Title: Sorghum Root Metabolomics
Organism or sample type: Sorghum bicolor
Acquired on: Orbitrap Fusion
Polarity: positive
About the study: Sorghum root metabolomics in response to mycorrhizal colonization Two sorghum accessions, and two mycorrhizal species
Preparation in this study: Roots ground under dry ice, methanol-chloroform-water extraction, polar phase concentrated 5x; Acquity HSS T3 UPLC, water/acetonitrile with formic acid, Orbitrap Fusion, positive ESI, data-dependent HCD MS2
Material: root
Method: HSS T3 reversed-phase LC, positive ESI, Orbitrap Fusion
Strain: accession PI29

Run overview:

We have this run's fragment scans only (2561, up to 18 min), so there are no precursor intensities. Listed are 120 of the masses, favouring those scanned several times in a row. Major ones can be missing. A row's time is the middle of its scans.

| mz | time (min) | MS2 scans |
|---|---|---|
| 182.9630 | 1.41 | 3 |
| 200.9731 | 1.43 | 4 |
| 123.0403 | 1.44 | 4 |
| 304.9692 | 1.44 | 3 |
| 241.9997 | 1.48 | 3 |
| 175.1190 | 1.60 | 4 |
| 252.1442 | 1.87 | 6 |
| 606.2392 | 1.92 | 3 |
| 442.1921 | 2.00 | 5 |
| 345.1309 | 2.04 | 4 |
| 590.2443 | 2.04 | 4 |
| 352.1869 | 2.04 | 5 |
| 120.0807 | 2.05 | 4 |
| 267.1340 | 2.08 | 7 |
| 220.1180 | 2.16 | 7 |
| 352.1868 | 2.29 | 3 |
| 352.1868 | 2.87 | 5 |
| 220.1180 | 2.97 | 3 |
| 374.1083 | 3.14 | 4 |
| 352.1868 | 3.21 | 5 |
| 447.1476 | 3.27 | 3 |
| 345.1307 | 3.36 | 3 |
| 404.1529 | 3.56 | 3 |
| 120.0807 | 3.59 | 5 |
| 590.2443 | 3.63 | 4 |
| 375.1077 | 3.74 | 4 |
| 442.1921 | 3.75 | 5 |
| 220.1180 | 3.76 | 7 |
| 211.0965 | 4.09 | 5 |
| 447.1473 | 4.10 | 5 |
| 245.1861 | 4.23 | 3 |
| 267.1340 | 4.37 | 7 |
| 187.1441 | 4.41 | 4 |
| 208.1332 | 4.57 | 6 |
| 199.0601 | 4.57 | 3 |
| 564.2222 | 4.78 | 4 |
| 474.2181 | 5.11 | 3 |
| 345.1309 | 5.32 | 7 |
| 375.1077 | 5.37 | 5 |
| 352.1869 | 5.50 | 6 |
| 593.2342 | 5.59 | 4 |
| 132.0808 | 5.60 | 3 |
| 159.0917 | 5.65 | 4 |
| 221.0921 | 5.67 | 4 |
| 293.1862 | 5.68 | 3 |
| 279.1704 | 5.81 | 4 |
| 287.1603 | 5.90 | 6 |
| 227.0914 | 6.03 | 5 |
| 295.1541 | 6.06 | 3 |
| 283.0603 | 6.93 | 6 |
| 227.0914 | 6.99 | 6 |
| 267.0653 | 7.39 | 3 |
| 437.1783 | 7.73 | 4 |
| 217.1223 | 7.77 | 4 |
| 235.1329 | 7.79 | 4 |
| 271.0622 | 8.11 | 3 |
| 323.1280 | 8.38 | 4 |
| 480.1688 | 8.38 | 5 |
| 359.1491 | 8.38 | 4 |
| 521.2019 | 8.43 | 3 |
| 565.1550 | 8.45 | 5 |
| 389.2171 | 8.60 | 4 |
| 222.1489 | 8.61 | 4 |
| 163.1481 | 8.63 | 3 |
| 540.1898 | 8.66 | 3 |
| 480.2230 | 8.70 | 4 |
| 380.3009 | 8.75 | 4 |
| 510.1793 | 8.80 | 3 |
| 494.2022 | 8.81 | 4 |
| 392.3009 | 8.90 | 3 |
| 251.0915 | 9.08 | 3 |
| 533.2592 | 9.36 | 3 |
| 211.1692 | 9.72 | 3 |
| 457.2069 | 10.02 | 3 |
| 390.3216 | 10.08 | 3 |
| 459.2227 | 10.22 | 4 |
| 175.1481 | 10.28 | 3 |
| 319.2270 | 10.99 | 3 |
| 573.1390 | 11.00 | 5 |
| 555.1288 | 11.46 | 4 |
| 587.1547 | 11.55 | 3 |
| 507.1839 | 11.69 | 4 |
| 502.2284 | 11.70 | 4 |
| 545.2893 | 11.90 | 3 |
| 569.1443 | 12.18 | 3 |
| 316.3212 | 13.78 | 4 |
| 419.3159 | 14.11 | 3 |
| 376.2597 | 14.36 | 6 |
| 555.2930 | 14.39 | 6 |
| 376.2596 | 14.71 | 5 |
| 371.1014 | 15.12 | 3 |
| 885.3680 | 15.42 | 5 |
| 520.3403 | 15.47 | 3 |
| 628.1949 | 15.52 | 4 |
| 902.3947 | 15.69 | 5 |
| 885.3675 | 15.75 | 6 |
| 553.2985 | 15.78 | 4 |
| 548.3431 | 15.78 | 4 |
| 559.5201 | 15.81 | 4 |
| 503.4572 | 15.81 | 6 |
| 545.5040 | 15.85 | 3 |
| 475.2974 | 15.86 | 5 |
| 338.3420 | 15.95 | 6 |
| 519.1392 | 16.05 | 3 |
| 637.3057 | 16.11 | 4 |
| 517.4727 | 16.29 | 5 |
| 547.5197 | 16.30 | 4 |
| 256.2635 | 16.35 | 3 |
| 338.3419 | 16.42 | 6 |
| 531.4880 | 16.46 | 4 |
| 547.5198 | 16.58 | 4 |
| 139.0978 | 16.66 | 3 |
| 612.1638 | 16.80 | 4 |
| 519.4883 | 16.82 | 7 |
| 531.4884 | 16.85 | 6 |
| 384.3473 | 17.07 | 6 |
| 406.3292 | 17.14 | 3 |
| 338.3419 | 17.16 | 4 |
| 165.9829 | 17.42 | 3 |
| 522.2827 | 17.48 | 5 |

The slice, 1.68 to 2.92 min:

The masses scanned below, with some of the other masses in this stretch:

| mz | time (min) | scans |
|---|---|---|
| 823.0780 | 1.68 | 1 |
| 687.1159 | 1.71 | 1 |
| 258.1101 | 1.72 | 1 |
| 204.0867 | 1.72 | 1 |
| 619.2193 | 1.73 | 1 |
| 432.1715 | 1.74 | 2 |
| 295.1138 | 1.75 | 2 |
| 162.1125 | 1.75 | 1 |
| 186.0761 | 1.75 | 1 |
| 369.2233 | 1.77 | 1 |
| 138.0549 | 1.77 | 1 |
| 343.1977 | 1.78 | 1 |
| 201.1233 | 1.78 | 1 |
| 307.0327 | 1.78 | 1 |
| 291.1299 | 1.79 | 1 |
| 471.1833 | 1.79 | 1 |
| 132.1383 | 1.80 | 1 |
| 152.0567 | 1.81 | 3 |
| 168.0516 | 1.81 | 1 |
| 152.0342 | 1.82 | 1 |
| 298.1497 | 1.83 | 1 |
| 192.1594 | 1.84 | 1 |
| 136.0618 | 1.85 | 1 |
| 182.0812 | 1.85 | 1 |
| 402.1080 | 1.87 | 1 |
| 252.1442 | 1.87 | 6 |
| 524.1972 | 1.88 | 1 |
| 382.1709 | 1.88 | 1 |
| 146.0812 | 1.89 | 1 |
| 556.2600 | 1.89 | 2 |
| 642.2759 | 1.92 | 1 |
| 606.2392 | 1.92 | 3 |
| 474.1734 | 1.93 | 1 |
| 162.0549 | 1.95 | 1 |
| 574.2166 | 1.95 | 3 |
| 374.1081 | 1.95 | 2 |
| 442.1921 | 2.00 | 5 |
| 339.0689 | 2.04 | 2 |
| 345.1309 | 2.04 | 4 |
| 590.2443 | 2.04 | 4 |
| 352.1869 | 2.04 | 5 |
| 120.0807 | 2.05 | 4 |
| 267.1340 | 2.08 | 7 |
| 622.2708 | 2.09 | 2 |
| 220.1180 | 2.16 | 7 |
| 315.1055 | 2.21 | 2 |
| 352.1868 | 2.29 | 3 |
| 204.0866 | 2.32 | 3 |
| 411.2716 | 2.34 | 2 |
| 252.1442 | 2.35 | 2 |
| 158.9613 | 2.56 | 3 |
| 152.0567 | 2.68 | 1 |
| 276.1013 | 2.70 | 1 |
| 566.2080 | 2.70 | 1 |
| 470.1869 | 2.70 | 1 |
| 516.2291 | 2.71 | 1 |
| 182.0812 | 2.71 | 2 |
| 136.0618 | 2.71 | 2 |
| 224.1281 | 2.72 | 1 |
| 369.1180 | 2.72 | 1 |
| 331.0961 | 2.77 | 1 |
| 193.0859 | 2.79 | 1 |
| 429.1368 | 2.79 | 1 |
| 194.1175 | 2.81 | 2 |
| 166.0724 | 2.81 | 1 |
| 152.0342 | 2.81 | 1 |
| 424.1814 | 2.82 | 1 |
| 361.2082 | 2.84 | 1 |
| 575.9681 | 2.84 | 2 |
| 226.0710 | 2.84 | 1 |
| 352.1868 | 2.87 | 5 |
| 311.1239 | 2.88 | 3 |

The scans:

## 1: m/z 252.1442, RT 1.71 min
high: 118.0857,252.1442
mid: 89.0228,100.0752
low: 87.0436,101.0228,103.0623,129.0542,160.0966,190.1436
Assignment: Ion formula probably C10H22NO6+. Estimated probability 0.60.
Peaks: 87.0436 C4H7O2+ | 89.0228 C3H5O3+ | 100.0752 C5H10NO+ | 101.0228 C4H5O3+ | 118.0857 C5H12NO2+ | 190.1436 C9H20NO3+ (loss of CH2O3) | 252.1442 C10H22NO6+ (precursor)

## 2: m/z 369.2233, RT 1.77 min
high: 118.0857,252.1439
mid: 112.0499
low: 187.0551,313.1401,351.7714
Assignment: Ion formula probably C15H33N2O8+. Estimated probability 0.63.
Peaks: 118.0857 C5H12NO2+ | 187.0551 C3H11N2O7+ | 252.1439 C10H22NO6+
Structure candidates for C15H29NO8 [M+NH4]+, most likely first: CC(C)(C)OC(=O)NCCOCCOCCOCCOCC(=O)O (46%) | none of these (54%)

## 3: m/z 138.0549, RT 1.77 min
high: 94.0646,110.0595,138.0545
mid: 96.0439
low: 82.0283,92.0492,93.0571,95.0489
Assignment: Composition C7H8NO2+; not identified further. Estimated probability 1.00. Likely class: Pyridines and derivatives.
Peaks: 82.0283 C4H4NO+ (loss of C3H4O) | 92.0492 C6H6N+ (loss of CH2O2) | 94.0646 C6H8N+ (loss of CO2) | 95.0489 C6H7O+ (loss of HNCO) | 96.0439 C5H6NO+ (loss of C2H2O) | 110.0595 C6H8NO+ (loss of CO) | 138.0545 C7H8NO2+ (precursor)

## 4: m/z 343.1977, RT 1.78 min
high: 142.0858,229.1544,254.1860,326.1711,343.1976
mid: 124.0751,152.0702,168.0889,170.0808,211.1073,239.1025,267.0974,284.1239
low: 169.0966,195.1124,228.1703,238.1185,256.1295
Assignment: Composition C15H27N4O5+; not identified further. Estimated probability 0.94.
Peaks: 124.0751 C7H10NO+ | 142.0858 C7H12NO2+ | 152.0702 C8H10NO2+ | 168.0889 C8H12N2O2+• | 169.0966 C8H13N2O2+ | 170.0808 C8H12NO3+ | 195.1124 C10H15N2O2+ | 211.1073 C10H15N2O3+ | 228.1703 C11H22N3O2+ | 229.1544 C11H21N2O3+ | 238.1185 C11H16N3O3+ | 239.1025 C11H15N2O4+ | 254.1860 C13H24N3O2+ (loss of C2H3NO3) | 284.1239 C12H18N3O5+ (loss of C3H9N) | 343.1976 C15H27N4O5+ (precursor)

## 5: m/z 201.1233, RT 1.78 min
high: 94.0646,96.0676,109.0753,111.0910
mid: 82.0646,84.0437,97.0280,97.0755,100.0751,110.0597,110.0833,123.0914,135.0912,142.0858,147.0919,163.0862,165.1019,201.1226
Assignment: Likely formula C9H16N2O3 ([M+H]+, ion C9H17N2O3+). Estimated probability 0.80.
Peaks: 82.0646 C5H8N+ | 84.0437 C4H6NO+ | 94.0646 C6H8N+ | 97.0280 C5H5O2+ | 97.0755 C5H9N2+ | 100.0751 C5H10NO+ | 109.0753 C6H9N2+ (loss of C3H8O3) | 110.0597 C6H8NO+ (loss of C3H9NO2) | 111.0910 C6H11N2+ (loss of C3H6O3) | 123.0914 C7H11N2+ (loss of C2H6O3) | 135.0912 C8H11N2+ | 142.0858 C7H12NO2+ (loss of C2H5NO) | 147.0919 C9H11N2+ (loss of 3 H2O) | 165.1019 C9H13N2O+ (loss of 2 H2O) | 201.1226 C9H17N2O3+ (precursor)

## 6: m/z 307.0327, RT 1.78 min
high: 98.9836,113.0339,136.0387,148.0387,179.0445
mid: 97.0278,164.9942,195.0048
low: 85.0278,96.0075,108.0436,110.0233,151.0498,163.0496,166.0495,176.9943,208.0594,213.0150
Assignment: Likely formula C9H11N2O8P ([M+H]+, ion C9H12N2O8P+). Estimated probability 0.71.
Peaks: 85.0278 C4H5O2+ | 96.0075 C4H2NO2+ | 97.0278 C5H5O2+ | 98.9836 H4O4P+ | 108.0436 C6H6NO+ | 110.0233 C5H4NO2+ | 113.0339 C4H5N2O2+ | 136.0387 C7H6NO2+ | 148.0387 C8H6NO2+ | 163.0496 C8H7N2O2+ | 164.9942 C4H6O5P+ | 166.0495 C8H8NO3+ | 176.9943 C5H6O5P+ | 179.0445 C8H7N2O3+ | 195.0048 C5H8O6P+ | 213.0150 C5H10O7P+ (loss of C4H2N2O)
Structure candidates for C9H11N2O8P [M+H]+, most likely first: O=C1CC2OCC3OC(C4OP(=O)(O)OC34)N2C(=O)N1 (11%) | O=c1ccn2c(n1)OC1C(OP(=O)(O)O)C(CO)OC12 (in silico) (4%) | none of these (85%)

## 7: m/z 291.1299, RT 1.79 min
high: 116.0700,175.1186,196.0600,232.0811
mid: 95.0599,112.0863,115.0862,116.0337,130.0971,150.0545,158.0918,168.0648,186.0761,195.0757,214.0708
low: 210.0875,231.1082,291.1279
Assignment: Likely formula C10H18N4O6 ([M+H]+, ion C10H19N4O6+). Estimated probability 0.94.
Peaks: 95.0599 C5H7N2+ | 112.0863 C5H10N3+ | 115.0862 C5H11N2O+ | 116.0337 C4H6NO3+ | 116.0700 C5H10NO2+ | 130.0971 C5H12N3O+ | 150.0545 C8H8NO2+ | 158.0918 C6H12N3O2+ | 168.0648 C8H10NO3+ | 175.1186 C6H15N4O2+ | 186.0761 C8H12NO4+ | 195.0757 C9H11N2O3+ | 196.0600 C9H10NO4+ | 210.0875 C9H12N3O3+ | 214.0708 C9H12NO5+ (loss of CH7N3O) | 231.1082 C8H15N4O4+ (loss of C2H4O2) | 232.0811 C9H14NO6+ (loss of CH5N3) | 291.1279 C10H19N4O6+ (precursor)

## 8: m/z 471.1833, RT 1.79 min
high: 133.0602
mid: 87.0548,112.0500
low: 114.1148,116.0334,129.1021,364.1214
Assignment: By mass alone: 116.0334 C4H6NO3+, 112.0500 C4H6N3O+, 87.0548 C3H7N2O+. Formula candidates: C18H27N6O9+, score 0.18. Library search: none.

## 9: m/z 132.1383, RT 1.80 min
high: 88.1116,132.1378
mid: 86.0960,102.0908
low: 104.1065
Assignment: Likely diethyl-(2-hydroxyethyl)-methylazanium, CC[N+](C)(CC)CCO (C7H18NO, [M]+). Estimated probability 0.78. Likely class: Organonitrogen compounds.
Peaks: 86.0960 C5H12N+ (loss of C2H6O) | 88.1116 C5H14N+ (loss of C2H4O) | 102.0908 C5H12NO+ (loss of C2H6) | 104.1065 C5H14NO+ choline | 132.1378 C7H18NO+ (precursor)
Structure candidates for C7H18NO [M]+, most likely first: diethyl-(2-hydroxyethyl)-methylazanium, CC[N+](C)(CC)CCO (78%) | none of these (22%)

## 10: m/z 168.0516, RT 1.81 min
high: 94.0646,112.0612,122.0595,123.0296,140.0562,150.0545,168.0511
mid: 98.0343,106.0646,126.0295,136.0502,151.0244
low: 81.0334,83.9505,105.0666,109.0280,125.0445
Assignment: Likely 8-Hydroxy-guanine, Nc1nc(=O)c2[nH]c(=O)[nH]c2[nH]1 (C5H5N5O2, [M+H]+). Estimated probability 0.71.
Peaks: 98.0343 C3H4N3O+ (loss of C2H2N2O) | 123.0296 C4H3N4O+ (loss of CH3NO) | 125.0445 C4H5N4O+ (loss of HNCO) | 126.0295 C4H4N3O2+ (loss of CH2N2) | 151.0244 C5H3N4O2+ (loss of NH3) | 168.0511 C5H6N5O2+ (precursor)
Structure candidates for C5H5N5O2 [M+H]+, most likely first: 8-Hydroxy-guanine, Nc1nc(=O)c2[nH]c(=O)[nH]c2[nH]1 (71%) | none of these (29%)

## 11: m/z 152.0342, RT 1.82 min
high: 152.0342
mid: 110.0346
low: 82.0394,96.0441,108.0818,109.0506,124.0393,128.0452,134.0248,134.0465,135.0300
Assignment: Ion formula probably C7H6NO3+. This ion alone may not settle the call.

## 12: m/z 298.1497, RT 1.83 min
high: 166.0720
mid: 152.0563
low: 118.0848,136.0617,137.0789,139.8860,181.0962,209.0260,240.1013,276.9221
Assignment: By mass alone: 166.0720 C6H8N5O+, 136.0617 C5H6N5+. Formula: undetermined. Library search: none.

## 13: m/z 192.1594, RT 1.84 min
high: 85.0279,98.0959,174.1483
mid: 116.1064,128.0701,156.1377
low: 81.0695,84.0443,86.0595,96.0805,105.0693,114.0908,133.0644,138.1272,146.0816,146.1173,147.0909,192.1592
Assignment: [M+H]+ of C9H21NO3; best candidate, uncertain: Triisopropanolamine, CC(O)CN(CC(C)O)CC(C)O. Estimated probability 0.57. Likely class: Organonitrogen compounds.
Peaks: 81.0695 C6H9+ | 85.0279 C4H5O2+ | 86.0595 C4H8NO+ | 96.0805 C6H10N+ | 98.0959 C6H12N+ | 105.0693 C8H9+ | 114.0908 C6H12NO+ | 116.1064 C6H14NO+ (loss of C3H8O2) | 156.1377 C9H18NO+ (loss of 2 H2O) | 174.1483 C9H20NO2+ (loss of H2O) | 192.1592 C9H22NO3+ (precursor)
Structure candidates for C9H21NO3 [M+H]+, most likely first: Triisopropanolamine, CC(O)CN(CC(C)O)CC(C)O (57%) | 1-[bis(1-hydroxypropan-2-yl)amino]propan-2-ol, CC(O)CN(C(C)CO)C(C)CO (3%) | none of these (40%)

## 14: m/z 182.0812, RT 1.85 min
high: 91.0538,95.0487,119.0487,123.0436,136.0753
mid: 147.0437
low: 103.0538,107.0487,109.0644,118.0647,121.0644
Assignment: Level 2: Tyrosine | C9H11NO3 | [M+H]+ | NC(Cc1ccc(O)cc1)C(=O)O.
Peaks: 91.0538 C7H7+ benzyl/tropylium | 95.0487 C6H7O+ (*c1ccc(O)cc1) | 103.0538 C8H7+ (loss of CH5NO3) | 118.0647 C8H8N+ (loss of CH2O2 + H2O) | 119.0487 C8H7O+ (loss of CH5NO2) | 123.0436 C7H7O2+ (loss of C2H5NO) | 136.0753 C8H10NO+ tyrosine immonium | 147.0437 C9H7O2+ (loss of H2O + NH3)

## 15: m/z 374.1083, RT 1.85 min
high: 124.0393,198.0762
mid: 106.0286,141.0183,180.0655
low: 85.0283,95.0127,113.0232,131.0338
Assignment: Likely formula C15H19NO10 ([M+H]+, ion C15H20NO10+). Estimated probability 0.97.
Peaks: 85.0283 C4H5O2+ | 106.0286 C6H4NO+ | 113.0232 C5H5O3+ | 124.0393 C6H6NO2+ | 141.0183 C6H5O4+ | 180.0655 C9H10NO3+ | 198.0762 C9H12NO4+
Structure candidates for C15H19NO10 [M+H]+, most likely first: O=C(OCC(O)COC1OC(C(=O)O)C(O)C(O)C1O)c1cccnc1 (in silico) (15%) | O=C(OCC(CO)OC1OC(C(=O)O)C(O)C(O)C1O)c1cccnc1 (in silico) (6%) | none of these (79%)

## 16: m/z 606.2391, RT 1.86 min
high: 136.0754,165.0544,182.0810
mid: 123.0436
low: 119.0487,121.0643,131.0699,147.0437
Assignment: Ion formula probably C26H40NO15+. Estimated probability 0.79.
Peaks: 123.0436 C7H7O2+ | 131.0699 C6H11O3+ | 136.0754 C8H10NO+ | 147.0437 C9H7O2+ | 165.0544 C9H9O3+ | 182.0810 C9H12NO3+

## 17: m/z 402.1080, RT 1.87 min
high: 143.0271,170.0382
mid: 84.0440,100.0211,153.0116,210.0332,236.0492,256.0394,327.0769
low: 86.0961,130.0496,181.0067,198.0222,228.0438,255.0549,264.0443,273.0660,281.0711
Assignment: Likely formula C14H19N5O7S ([M+H]+, ion C14H20N5O7S+). Estimated probability 0.86.
Peaks: 84.0440 C4H6NO+ | 86.0961 C5H12N+ | 100.0211 C4H6NS+ | 130.0496 C5H8NO3+ | 143.0271 C5H7N2OS+ | 153.0116 C6H5N2OS+ | 170.0382 C6H8N3OS+ | 181.0067 C7H5N2O2S+ | 210.0332 C8H8N3O2S+ | 228.0438 C8H10N3O3S+ | 256.0394 C11H12O5S+•

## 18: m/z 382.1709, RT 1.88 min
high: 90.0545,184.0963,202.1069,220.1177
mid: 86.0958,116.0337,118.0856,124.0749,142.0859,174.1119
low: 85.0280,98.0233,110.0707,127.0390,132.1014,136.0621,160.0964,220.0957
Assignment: [M+H]+ of C15H27NO10; a weak lead is CC(C)(COC1OC(CO)C(O)C(O)C1O)C(O)C(=O)NCCC(=O)O or something close to it. Estimated probability 0.66.
Peaks: 85.0280 C4H5O2+ | 86.0958 C5H12N+ | 90.0545 C3H8NO2+ | 98.0233 C4H4NO2+ | 116.0337 C4H6NO3+ | 118.0856 C5H12NO2+ | 124.0749 C7H10NO+ | 127.0390 C6H7O3+ | 132.1014 C6H14NO2+ | 142.0859 C7H12NO2+ | 160.0964 C7H14NO3+ | 174.1119 C8H16NO3+ | 184.0963 C9H14NO3+ | 202.1069 C9H16NO4+ | 220.0957 C12H14NO3+ | 220.1177 C9H18NO5+
Structure candidates for C15H27NO10 [M+H]+, most likely first: CC(C)(COC1OC(CO)C(O)C(O)C1O)C(O)C(=O)NCCC(=O)O (11%) | none of these (89%)

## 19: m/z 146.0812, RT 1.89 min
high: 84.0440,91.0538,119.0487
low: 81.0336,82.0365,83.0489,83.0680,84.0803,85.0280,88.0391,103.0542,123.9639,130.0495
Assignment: Likely formula C6H11NO3 ([M+H]+, ion C6H12NO3+). Some main peaks are unassigned, so the spectrum may be mixed.

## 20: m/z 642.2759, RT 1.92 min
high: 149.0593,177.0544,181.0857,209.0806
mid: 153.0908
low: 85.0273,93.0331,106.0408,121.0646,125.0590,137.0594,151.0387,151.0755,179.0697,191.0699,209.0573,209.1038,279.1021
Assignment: Likely formula C30H40O14 ([M+NH4]+, ion C30H44NO14+). Estimated probability 0.90.
Peaks: 121.0646 C8H9O+ | 149.0593 C9H9O2+ | 151.0387 C8H7O3+ | 153.0908 C9H13O2+ | 177.0544 C10H9O3+ | 181.0857 C10H13O3+ | 209.0806 C11H13O4+

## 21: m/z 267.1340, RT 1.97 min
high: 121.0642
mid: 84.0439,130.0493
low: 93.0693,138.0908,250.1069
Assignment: [M+H]+ of C13H18N2O4; a weak lead is gamma-glutamyltyramine, NC(CCC(=O)NCCc1ccc(O)cc1)C(=O)O or something close to it. Estimated probability 0.52. Likely class: Carboxylic acids and derivatives.
Peaks: 84.0439 C4H6NO+ | 121.0642 C8H9O+ | 130.0493 C5H8NO3+
Structure candidates for C13H18N2O4 [M+H]+, most likely first: gamma-glutamyltyramine, NC(CCC(=O)NCCc1ccc(O)cc1)C(=O)O (42%) | none of these (58%)

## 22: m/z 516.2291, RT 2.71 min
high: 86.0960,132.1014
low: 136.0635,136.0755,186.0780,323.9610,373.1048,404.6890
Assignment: By mass alone: 132.1014 C6H14NO2+, 86.0960 C5H12N+. Commonly read as 86.0960 (leucine or isoleucine immonium), though other structures fit. Formula candidates: C30H31FN3O4+, score 0.26. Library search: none.

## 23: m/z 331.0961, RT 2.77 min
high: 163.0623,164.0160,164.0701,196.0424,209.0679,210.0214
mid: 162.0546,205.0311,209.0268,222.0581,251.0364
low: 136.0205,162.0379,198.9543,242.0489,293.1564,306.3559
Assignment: Likely formula C13H18N2O6S ([M+H]+, ion C13H19N2O6S+). Estimated probability 0.76.
Peaks: 136.0205 C7H6NS+ | 162.0546 C9H8NO2+ | 163.0623 C9H9NO2+• | 164.0160 C8H6NOS+ | 164.0701 C9H10NO2+ | 196.0424 C9H10NO2S+ | 205.0311 C11H9O2S+ | 209.0268 C10H9O3S+ | 209.0679 C10H11NO4+• | 210.0214 C9H8NO3S+ | 222.0581 C11H12NO2S+ | 251.0364 C12H11O4S+
Structure candidates for C13H18N2O6S [M+H]+, most likely first: COc1cc(CC(N)C(=O)O)cc(SCC(N)C(=O)O)c1O (34%) | COc1c(O)cc(CC(N)C(=O)O)cc1SCC(N)C(=O)O (in silico) (5%) | none of these (61%)

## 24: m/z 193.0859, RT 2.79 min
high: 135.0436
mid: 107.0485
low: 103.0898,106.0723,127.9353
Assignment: Likely formula C11H12O3 ([M+H]+, ion C11H13O3+). Estimated probability 0.89.
Peaks: 107.0485 C7H7O+ (loss of C4H6O2) | 135.0436 C8H7O2+ (loss of C3H6O)
Structure candidates for C11H12O3 [M+H]+, most likely first: Piperonyl acetone, CC(=O)CCc1ccc2c(c1)OCO2 (28%) | Helional, CC(C=O)Cc1ccc2c(c1)OCO2 (6%) | none of these (66%)

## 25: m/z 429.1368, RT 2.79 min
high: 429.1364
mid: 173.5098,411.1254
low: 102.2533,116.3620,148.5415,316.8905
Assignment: Ion formula probably C17H26NaO11+. A better scan would help confirm this. Estimated probability 0.82.
Peaks: 411.1254 C17H24NaO10+ (loss of H2O) | 429.1364 C17H26NaO11+ (precursor)

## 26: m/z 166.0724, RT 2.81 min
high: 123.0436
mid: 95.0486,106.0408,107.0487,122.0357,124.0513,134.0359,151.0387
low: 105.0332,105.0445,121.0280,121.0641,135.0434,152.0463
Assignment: By mass alone: 123.0436 C7H7O2+, 107.0487 C7H7O+, 105.0445 C6H5N2+, 95.0486 C6H7O+. Formula: undetermined. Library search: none.

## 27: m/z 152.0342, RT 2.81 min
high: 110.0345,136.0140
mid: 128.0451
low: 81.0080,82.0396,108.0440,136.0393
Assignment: Ion formula probably C7H6NO3+. This ion alone may not settle the call. Some main peaks are unassigned, so the spectrum may be mixed.

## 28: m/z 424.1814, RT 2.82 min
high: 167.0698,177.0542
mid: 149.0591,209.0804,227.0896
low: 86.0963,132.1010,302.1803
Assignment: Likely formula C17H26O11 ([M+NH4]+, ion C17H30NO11+). Estimated probability 0.97.
Peaks: 149.0591 C9H9O2+ | 167.0698 C9H11O3+ | 177.0542 C10H9O3+ | 209.0804 C11H13O4+
Structure candidates for C17H26O11 [M+NH4]+, most likely first: COc1cc(C(O)C(O)CO)cc(OC)c1OC1OC(CO)C(O)C(O)C1O (15%) | COc1cc(C(O)C(CO)OC2OC(CO)C(O)C(O)C2O)cc(OC)c1O (13%) | COc1cc(C(OC2OC(CO)C(O)C(O)C2O)C(O)CO)cc(OC)c1O (12%) | COc1cc(C(O)C(O)COC2OC(CO)C(O)C(O)C2O)cc(OC)c1O (3%) | none of these (57%)

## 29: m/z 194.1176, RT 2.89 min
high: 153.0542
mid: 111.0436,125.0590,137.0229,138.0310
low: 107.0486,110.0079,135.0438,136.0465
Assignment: Composition C11H16NO2+; not identified further. Some main peaks are unassigned, so the spectrum may be mixed.

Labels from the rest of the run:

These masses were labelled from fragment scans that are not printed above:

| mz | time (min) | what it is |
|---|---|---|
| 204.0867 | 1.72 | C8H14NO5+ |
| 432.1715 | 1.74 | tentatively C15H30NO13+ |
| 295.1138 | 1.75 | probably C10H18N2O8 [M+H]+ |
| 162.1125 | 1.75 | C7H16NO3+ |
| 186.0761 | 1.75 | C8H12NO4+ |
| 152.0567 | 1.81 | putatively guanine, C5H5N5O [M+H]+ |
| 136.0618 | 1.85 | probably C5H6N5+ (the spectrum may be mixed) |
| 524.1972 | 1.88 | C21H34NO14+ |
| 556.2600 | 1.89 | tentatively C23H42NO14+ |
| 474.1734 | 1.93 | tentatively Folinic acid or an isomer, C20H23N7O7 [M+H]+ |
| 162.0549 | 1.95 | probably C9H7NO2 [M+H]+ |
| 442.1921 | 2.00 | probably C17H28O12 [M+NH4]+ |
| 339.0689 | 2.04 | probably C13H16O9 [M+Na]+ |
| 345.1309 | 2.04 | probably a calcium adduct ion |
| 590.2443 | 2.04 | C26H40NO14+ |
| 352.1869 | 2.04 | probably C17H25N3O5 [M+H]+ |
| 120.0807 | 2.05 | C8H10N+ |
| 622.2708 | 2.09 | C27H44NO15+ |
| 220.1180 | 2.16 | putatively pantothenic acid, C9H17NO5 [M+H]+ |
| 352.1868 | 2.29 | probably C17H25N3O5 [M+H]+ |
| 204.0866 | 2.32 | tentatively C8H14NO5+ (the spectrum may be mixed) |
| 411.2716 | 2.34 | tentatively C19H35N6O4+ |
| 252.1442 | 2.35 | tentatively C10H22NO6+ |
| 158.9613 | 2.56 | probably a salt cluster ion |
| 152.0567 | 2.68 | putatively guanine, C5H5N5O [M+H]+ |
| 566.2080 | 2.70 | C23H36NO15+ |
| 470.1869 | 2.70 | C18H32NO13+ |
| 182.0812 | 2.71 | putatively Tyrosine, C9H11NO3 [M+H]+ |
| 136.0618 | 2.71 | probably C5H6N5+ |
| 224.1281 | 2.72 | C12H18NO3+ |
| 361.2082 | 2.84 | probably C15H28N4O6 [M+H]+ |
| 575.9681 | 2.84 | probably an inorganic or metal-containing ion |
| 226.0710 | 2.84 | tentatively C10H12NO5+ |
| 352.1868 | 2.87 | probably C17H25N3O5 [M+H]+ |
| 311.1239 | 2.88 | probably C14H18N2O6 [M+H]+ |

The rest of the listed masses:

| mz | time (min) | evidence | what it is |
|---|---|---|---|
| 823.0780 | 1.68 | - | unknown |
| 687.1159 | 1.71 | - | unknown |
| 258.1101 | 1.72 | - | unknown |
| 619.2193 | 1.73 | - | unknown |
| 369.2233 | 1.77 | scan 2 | tentatively C15H33N2O8+ |
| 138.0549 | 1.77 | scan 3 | C7H8NO2+ |
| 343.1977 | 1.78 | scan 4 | C15H27N4O5+ |
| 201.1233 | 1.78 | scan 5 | probably C9H16N2O3 [M+H]+ |
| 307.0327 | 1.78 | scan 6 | probably C9H11N2O8P [M+H]+ |
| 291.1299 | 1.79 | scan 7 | probably C10H18N4O6 [M+H]+ |
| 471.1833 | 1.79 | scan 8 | unknown |
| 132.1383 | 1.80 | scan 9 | likely diethyl-(2-hydroxyethyl)-methylazanium, C7H18NO [M]+ |
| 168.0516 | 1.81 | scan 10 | likely 8-Hydroxy-guanine, C5H5N5O2 [M+H]+ |
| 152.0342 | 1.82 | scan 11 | tentatively C7H6NO3+ |
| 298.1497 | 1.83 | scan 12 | unknown |
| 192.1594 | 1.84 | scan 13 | tentatively Triisopropanolamine, C9H21NO3 [M+H]+, usually a lab contaminant |
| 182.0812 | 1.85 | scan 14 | putatively Tyrosine, C9H11NO3 [M+H]+ |
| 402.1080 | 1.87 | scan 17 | probably C14H19N5O7S [M+H]+ |
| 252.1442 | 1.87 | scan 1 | tentatively C10H22NO6+ |
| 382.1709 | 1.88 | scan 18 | tentatively CC(C)(COC1OC(CO)C(O)C(O)C1O)C(O)C(=O)NCCC(=O)O or an isomer, C15H27NO10 [M+H]+ |
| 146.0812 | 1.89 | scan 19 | probably C6H11NO3 [M+H]+ (the spectrum may be mixed) |
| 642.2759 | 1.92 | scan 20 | probably C30H40O14 [M+NH4]+ |
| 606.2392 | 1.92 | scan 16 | tentatively C26H40NO15+ |
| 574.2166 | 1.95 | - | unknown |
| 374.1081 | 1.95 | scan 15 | probably C15H19NO10 [M+H]+ |
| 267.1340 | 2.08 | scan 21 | tentatively gamma-glutamyltyramine or an isomer, C13H18N2O4 [M+H]+ |
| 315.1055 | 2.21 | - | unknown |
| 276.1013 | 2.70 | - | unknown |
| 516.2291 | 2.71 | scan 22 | unknown |
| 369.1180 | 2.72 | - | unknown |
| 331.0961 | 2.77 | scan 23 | probably C13H18N2O6S [M+H]+ |
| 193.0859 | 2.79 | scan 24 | probably C11H12O3 [M+H]+ |
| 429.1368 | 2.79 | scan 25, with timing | probably [M+Na]+ of the molecule that gives 424.1814 (C17H26O11) |
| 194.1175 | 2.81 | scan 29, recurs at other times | probably C11H16NO2+ (the spectrum may be mixed) (perhaps background, or a peak's tail) |
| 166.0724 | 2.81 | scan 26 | unknown |
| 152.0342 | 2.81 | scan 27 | tentatively C7H6NO3+ (the spectrum may be mixed) |
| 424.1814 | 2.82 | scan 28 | probably C17H26O11 [M+NH4]+ |

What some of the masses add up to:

- At 2.82 min, 2 masses probably come from one molecule, C17H26O11: 424.1814 [M+NH4]+ and 429.1368 [M+Na]+.